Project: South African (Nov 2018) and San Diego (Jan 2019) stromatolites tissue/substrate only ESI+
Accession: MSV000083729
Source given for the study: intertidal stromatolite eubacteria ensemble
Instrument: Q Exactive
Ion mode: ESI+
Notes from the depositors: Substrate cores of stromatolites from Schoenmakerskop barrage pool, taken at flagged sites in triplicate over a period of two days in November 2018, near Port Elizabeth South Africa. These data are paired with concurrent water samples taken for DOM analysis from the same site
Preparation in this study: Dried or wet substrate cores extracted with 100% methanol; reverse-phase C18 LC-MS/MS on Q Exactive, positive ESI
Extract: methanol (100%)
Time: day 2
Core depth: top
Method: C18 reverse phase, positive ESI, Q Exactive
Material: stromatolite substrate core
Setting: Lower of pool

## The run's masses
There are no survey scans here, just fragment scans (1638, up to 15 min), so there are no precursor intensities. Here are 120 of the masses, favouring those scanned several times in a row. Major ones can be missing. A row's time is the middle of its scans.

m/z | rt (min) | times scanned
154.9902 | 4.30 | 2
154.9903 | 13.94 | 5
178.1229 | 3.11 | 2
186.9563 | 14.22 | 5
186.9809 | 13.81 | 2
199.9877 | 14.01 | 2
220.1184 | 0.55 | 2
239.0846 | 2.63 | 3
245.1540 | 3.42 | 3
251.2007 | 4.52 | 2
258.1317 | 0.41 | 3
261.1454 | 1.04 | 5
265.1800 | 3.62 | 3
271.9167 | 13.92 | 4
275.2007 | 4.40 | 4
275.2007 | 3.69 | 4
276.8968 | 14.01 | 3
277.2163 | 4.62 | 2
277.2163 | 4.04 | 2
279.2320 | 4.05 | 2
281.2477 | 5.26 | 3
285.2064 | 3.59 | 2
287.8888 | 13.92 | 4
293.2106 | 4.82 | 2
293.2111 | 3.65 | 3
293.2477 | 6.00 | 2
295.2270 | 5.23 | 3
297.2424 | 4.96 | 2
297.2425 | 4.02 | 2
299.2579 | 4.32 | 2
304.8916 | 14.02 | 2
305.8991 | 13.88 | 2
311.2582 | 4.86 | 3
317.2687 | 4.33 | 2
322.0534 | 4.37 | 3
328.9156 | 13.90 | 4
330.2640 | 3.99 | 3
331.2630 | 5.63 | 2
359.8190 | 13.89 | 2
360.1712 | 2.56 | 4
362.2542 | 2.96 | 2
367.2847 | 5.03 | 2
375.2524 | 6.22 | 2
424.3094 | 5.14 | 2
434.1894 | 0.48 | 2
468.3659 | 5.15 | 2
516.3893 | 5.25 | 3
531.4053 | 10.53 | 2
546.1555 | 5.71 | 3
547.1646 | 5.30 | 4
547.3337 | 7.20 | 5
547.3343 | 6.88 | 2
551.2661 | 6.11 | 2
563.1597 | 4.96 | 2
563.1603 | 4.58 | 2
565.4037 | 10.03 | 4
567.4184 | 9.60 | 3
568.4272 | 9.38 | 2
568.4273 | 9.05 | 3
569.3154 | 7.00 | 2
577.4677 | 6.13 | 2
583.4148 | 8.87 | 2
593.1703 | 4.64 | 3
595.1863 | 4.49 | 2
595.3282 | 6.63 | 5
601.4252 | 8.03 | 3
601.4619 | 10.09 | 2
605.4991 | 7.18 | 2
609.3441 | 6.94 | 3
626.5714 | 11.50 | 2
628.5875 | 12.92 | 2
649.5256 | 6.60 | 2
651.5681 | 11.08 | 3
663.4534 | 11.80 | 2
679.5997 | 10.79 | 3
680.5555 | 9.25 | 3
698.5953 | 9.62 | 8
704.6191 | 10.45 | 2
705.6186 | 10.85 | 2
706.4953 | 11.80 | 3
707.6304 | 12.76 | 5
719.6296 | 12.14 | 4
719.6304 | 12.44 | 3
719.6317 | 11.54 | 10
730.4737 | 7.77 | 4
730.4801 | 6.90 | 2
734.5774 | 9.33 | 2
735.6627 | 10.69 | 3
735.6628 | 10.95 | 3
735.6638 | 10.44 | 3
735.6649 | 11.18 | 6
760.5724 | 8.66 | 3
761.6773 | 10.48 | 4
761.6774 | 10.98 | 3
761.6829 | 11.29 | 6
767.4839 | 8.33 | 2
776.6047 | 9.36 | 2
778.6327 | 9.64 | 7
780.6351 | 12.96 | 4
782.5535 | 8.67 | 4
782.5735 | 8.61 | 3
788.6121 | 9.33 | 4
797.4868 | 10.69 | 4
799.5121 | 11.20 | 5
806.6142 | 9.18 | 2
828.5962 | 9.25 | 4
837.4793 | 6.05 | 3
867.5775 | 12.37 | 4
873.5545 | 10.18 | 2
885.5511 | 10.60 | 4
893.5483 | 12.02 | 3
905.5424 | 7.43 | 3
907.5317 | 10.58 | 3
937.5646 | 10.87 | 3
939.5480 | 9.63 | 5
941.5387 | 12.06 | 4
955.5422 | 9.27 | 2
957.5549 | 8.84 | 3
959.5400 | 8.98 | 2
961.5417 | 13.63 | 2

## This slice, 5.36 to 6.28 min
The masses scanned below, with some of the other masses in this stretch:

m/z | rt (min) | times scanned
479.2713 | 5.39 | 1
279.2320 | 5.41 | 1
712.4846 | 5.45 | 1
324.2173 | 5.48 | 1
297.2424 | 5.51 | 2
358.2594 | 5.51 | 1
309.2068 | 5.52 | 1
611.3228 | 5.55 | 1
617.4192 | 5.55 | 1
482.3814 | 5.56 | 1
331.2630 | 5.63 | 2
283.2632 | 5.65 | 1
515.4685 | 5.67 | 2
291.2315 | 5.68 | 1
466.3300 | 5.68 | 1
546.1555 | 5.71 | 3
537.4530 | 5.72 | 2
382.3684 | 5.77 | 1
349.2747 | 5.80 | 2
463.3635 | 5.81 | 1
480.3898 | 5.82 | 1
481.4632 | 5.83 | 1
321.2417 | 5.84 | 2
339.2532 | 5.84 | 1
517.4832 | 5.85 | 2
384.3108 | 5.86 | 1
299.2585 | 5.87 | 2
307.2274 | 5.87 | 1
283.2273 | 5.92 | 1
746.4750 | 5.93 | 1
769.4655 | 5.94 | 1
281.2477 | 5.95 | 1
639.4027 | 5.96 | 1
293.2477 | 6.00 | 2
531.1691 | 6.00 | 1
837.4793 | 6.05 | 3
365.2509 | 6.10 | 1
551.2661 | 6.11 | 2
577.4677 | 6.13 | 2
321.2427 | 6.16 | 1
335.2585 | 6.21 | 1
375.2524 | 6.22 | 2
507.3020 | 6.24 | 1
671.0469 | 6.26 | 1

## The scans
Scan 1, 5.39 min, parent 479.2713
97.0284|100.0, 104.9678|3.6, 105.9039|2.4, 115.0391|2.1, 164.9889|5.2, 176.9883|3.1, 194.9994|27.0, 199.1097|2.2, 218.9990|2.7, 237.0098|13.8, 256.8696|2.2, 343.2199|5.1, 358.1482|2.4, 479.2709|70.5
By mass alone: 97.0284 C5H5O2+. Ranked ion formulas (unconfirmed): C30H40O3P+ 0.36.

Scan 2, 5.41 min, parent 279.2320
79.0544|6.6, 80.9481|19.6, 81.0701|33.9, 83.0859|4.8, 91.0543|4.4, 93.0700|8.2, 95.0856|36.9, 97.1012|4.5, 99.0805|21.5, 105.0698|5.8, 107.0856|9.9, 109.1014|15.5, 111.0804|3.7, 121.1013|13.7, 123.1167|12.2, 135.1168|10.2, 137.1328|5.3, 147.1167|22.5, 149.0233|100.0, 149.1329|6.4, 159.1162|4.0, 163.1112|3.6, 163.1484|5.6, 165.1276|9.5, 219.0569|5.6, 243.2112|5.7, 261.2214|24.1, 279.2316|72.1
Precursor loses H2O to 261.2214. Assigned ions: 261.2214 C18H29O+, 147.1167 C11H15+, 109.1014 C8H13+, 99.0805 C6H11O+, 95.0856 C7H11+, 81.0701 C6H9+. The ion is C18H31O2+. Estimated probability 1.00. Class: Fatty Acyls.

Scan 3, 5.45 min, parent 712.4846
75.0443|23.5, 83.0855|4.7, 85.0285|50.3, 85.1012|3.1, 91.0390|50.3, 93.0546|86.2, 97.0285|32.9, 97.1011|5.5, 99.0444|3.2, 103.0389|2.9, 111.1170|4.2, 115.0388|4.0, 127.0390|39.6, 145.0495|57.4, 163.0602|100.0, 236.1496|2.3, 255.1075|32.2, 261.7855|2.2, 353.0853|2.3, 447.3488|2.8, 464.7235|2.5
Likely formula C35H66O13 ([M+NH4]+, ion C35H70NO13+). Estimated probability 0.99.

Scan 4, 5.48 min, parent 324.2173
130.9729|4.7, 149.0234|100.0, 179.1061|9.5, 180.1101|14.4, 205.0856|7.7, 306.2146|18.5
The ion is C18H30NO4+. Estimated probability 0.99. Class: Benzene and substituted derivatives.

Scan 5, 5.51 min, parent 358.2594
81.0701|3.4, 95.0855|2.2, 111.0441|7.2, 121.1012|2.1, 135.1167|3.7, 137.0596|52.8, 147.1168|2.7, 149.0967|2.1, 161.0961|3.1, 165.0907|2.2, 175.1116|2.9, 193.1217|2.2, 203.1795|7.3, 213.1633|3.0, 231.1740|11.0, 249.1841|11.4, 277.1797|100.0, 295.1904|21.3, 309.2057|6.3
Tentatively COC(=O)CCCCCCCCCCC1(OC)OC(=O)C(C)=C1C or a related isomer (C19H32O5, [M+NH4]+). Estimated probability 0.50.
Candidates for C19H32O5 [M+NH4]+, with the chance of each:
- COC(=O)CCCCCCCCCCC1(OC)OC(=O)C(C)=C1C (36%)
- COC1(OC)CC(=O)C(CCCCCCCCCCO)=C(C)C1=O (4%)
- not listed (60%)

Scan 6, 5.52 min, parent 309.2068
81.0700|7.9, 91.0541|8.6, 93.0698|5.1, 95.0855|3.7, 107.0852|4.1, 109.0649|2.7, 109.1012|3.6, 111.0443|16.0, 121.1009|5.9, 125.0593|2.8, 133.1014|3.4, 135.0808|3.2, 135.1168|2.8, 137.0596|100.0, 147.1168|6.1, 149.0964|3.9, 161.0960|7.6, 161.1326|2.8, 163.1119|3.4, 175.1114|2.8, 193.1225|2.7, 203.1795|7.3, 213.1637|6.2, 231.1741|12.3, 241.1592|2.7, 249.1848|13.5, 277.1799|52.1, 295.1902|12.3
Precursor loses CH4O to 277.1799, C2H4O2 to 249.1848. Likely formula C18H28O4 ([M+H]+, ion C18H29O4+). Estimated probability 0.79.

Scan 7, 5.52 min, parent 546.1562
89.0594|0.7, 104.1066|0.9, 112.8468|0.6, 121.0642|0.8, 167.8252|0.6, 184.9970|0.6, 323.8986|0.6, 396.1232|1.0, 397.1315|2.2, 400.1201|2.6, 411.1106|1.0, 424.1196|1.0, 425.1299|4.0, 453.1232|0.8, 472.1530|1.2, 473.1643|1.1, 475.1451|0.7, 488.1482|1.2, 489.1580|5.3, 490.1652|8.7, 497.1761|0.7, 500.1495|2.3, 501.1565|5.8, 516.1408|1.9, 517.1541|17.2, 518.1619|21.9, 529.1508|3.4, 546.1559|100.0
Precursor loses CO to 518.1619, CH2O2 to 500.1495.

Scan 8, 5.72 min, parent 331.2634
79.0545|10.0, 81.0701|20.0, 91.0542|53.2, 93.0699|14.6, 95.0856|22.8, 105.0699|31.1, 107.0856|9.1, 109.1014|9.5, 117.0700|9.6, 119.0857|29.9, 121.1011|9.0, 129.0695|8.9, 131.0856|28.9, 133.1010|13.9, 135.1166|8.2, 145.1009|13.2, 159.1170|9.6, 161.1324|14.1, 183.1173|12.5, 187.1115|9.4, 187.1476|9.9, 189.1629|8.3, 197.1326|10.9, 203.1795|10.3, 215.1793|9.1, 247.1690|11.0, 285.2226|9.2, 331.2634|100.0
Assigned ions: 131.0856 C10H11+, 119.0857 C9H11+, 105.0699 C8H9+, 91.0542 C7H7+. The ion is C22H35O2+. Estimated probability 1.00. Class: Fatty Acyls.

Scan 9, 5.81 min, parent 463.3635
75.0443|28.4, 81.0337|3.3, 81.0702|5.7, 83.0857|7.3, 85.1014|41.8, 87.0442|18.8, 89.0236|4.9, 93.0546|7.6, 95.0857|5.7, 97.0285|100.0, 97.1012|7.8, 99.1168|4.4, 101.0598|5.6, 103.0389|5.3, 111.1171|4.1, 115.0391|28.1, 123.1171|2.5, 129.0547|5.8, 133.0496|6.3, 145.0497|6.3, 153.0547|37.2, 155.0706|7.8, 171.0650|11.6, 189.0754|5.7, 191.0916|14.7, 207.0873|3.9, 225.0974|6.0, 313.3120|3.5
Assigned ions: 153.0547 C8H9O3+, 97.0285 C5H5O2+, 85.1014 C6H13+, 75.0443 C3H7O2+. Likely formula C25H50O7 ([M+H]+, ion C25H51O7+). Estimated probability 0.99.
Candidates for C25H50O7 [M+H]+, with the chance of each:
- sacrotride A, CCCCCCC(C)CCCCCCCCCOCC(O)COC1C(O)C(O)C(O)C1O (28%)
- CC(C)CCCCCCCCCCCCCCOCC(O)COC1C(O)C(O)C(O)C1O (10%)
- not listed (62%)

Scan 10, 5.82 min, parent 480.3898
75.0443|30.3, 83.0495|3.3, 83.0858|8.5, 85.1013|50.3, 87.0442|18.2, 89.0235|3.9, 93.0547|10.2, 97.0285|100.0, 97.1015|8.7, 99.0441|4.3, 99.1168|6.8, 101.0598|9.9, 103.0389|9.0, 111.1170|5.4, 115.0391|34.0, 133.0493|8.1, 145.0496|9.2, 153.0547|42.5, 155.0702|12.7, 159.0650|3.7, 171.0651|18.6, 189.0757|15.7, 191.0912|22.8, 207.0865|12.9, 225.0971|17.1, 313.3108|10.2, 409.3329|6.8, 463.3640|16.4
Appears at about the same time as scan 9, and together they fit one molecule, C25H50O7, as [M+H]+ there and [M+NH4]+ here. Precursor loses NH3 to 463.3640. Fragments: 97.0285 C5H5O2+, 85.1013 C6H13+. Tentatively sacrotride A, CCCCCCC(C)CCCCCCCCCOCC(O)COC1C(O)C(O)C(O)C1O or a related isomer (C25H50O7, [M+NH4]+). Estimated probability 0.51.
Candidates for C25H50O7 [M+NH4]+, with the chance of each:
- sacrotride A, CCCCCCC(C)CCCCCCCCCOCC(O)COC1C(O)C(O)C(O)C1O (39%)
- CC(C)CCCCCCCCCCCCCCOCC(O)COC1C(O)C(O)C(O)C1O (9%)
- not listed (52%)

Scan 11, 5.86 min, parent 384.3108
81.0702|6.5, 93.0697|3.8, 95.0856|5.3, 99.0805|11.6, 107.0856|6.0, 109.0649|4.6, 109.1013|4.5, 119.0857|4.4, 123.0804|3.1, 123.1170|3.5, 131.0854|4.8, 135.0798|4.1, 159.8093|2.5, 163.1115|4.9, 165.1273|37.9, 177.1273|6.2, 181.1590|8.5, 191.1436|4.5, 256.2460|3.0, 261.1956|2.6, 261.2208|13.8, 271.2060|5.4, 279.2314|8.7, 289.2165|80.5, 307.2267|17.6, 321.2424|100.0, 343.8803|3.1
Assigned ions: 321.2424 C20H33O3+, 289.2165 C19H29O2+. The ion is C22H42NO4+. Estimated probability 0.98.

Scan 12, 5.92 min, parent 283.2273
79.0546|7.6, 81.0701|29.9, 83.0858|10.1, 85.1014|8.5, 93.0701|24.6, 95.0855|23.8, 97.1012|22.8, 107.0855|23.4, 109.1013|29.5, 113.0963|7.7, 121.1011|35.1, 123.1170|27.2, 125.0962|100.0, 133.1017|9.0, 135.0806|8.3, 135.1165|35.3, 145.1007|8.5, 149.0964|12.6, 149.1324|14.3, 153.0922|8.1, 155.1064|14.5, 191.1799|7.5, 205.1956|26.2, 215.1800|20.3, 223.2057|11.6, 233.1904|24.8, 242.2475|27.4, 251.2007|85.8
Precursor loses CH4O to 251.2007, C2H4O2 to 223.2057. A weak lead: FA 16:2;O methyl ester, C17H30O3, [M+H]+. Estimated probability 0.82.

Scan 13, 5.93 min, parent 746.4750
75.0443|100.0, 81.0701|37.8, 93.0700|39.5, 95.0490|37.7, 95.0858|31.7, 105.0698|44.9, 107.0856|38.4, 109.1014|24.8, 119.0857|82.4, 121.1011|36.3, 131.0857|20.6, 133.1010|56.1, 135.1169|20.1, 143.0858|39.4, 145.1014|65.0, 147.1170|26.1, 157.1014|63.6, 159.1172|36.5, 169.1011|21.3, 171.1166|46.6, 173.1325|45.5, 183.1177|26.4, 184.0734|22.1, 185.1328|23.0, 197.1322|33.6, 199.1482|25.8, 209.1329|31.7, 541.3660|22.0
By mass alone: 157.1014 C12H13+, 145.1014 C11H13+, 133.1010 C10H13+, 119.0857 C9H11+, 75.0443 C3H7O2+. Ranked ion formulas (unconfirmed): C42H69NO8P+ 0.36. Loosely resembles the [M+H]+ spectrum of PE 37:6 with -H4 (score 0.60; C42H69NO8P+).

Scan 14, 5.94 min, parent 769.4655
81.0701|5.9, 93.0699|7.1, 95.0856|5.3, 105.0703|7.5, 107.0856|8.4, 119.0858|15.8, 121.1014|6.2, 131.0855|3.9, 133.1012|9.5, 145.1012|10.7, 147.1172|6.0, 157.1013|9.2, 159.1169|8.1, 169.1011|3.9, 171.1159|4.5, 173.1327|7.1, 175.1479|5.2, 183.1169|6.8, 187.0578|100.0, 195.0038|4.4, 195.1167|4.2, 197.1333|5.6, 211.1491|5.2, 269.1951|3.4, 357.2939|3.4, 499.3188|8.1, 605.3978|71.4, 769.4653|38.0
Likely formula C46H66O8 ([M+Na]+, ion C46H66NaO8+). Estimated probability 0.88. Class: Prenol lipids.

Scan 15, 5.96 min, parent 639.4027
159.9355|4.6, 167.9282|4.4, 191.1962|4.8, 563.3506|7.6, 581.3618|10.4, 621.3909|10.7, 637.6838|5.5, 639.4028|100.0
Precursor loses H2O to 621.3909. The ion is C40H56NaO5+. Another ion of the same compound would help confirm this.

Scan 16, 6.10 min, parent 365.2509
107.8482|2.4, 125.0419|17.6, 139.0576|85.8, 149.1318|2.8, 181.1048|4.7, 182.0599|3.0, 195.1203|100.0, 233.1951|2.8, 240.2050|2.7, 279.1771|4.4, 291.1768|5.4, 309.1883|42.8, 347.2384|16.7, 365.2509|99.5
Precursor loses C4H8 to 309.1883. Ranked ion formulas (unconfirmed): C22H37O2S+ 0.82.

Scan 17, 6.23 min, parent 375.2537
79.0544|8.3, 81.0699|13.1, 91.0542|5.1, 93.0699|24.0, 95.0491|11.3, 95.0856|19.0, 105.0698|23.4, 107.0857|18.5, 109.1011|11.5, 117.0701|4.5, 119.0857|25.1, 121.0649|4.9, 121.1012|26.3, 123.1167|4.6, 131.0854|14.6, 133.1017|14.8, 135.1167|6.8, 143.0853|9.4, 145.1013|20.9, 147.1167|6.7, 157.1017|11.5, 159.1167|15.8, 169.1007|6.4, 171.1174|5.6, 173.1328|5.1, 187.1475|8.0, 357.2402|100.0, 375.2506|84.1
By mass alone: 145.1013 C11H13+, 121.1012 C9H13+, 119.0857 C9H11+, 105.0698 C8H9+, 93.0699 C7H9+.

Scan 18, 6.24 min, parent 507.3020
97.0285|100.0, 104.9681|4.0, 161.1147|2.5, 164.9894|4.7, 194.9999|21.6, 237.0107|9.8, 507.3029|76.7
By mass alone: 97.0285 C5H5O2+. Ranked ion formulas (unconfirmed): C22H43N4O9+ 0.22.

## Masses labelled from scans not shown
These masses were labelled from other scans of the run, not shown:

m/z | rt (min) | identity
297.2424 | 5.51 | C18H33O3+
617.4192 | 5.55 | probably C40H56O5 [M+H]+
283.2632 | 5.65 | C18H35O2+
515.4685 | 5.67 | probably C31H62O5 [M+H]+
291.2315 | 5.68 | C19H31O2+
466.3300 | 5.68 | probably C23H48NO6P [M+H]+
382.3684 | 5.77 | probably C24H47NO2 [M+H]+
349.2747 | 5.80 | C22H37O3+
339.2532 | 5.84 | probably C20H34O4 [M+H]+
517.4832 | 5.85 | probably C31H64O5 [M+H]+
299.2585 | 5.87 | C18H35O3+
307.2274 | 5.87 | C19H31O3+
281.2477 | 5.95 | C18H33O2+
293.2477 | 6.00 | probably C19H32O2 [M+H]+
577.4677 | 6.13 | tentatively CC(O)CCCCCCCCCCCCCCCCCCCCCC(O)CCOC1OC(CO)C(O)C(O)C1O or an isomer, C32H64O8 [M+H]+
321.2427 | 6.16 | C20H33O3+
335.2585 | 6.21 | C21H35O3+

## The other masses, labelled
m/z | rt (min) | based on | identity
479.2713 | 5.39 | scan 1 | no label
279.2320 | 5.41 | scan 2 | C18H31O2+
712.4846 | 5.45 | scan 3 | probably C35H66O13 [M+NH4]+
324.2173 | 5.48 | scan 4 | C18H30NO4+
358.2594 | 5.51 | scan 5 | tentatively COC(=O)CCCCCCCCCCC1(OC)OC(=O)C(C)=C1C or an isomer, C19H32O5 [M+NH4]+
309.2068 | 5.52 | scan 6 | probably C18H28O4 [M+H]+
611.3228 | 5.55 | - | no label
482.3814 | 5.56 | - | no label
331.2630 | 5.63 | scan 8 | C22H35O2+
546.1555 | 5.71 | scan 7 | no label
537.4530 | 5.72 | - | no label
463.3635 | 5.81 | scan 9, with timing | probably [M+H]+ of the molecule that gives 480.3898 (tentatively sacrotride A or an isomer)
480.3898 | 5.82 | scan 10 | tentatively sacrotride A or an isomer, C25H50O7 [M+NH4]+
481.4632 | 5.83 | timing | probably [M+H-2H2O]+ of the molecule that gives 517.4832 (C31H64O5)
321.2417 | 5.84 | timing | probably [M+H-H2O]+ of the molecule that gives 339.2532 (C20H34O4)
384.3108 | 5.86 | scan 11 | C22H42NO4+
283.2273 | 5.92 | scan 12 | tentatively FA 16:2;O methyl ester, C17H30O3 [M+H]+
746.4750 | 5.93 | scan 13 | no label
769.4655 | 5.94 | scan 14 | probably C46H66O8 [M+Na]+
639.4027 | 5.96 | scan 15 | probably C40H56NaO5+
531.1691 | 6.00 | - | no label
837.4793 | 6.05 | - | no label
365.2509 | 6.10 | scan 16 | no label
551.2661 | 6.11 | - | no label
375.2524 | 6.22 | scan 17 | no label
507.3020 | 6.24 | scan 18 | no label
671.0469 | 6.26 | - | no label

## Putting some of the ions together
- At 5.82 min, 2 masses probably come from one molecule, tentatively sacrotride A or an isomer (C25H50O7): 480.3898 [M+NH4]+ and 463.3635 [M+H]+.
- At 5.84 min, 2 masses probably come from one molecule, C20H34O4: 339.2532 [M+H]+ and 321.2417 [M+H-H2O]+.
- At 5.85 min, 2 masses probably come from one molecule, C31H64O5: 517.4832 [M+H]+ and 481.4632 [M+H-2H2O]+.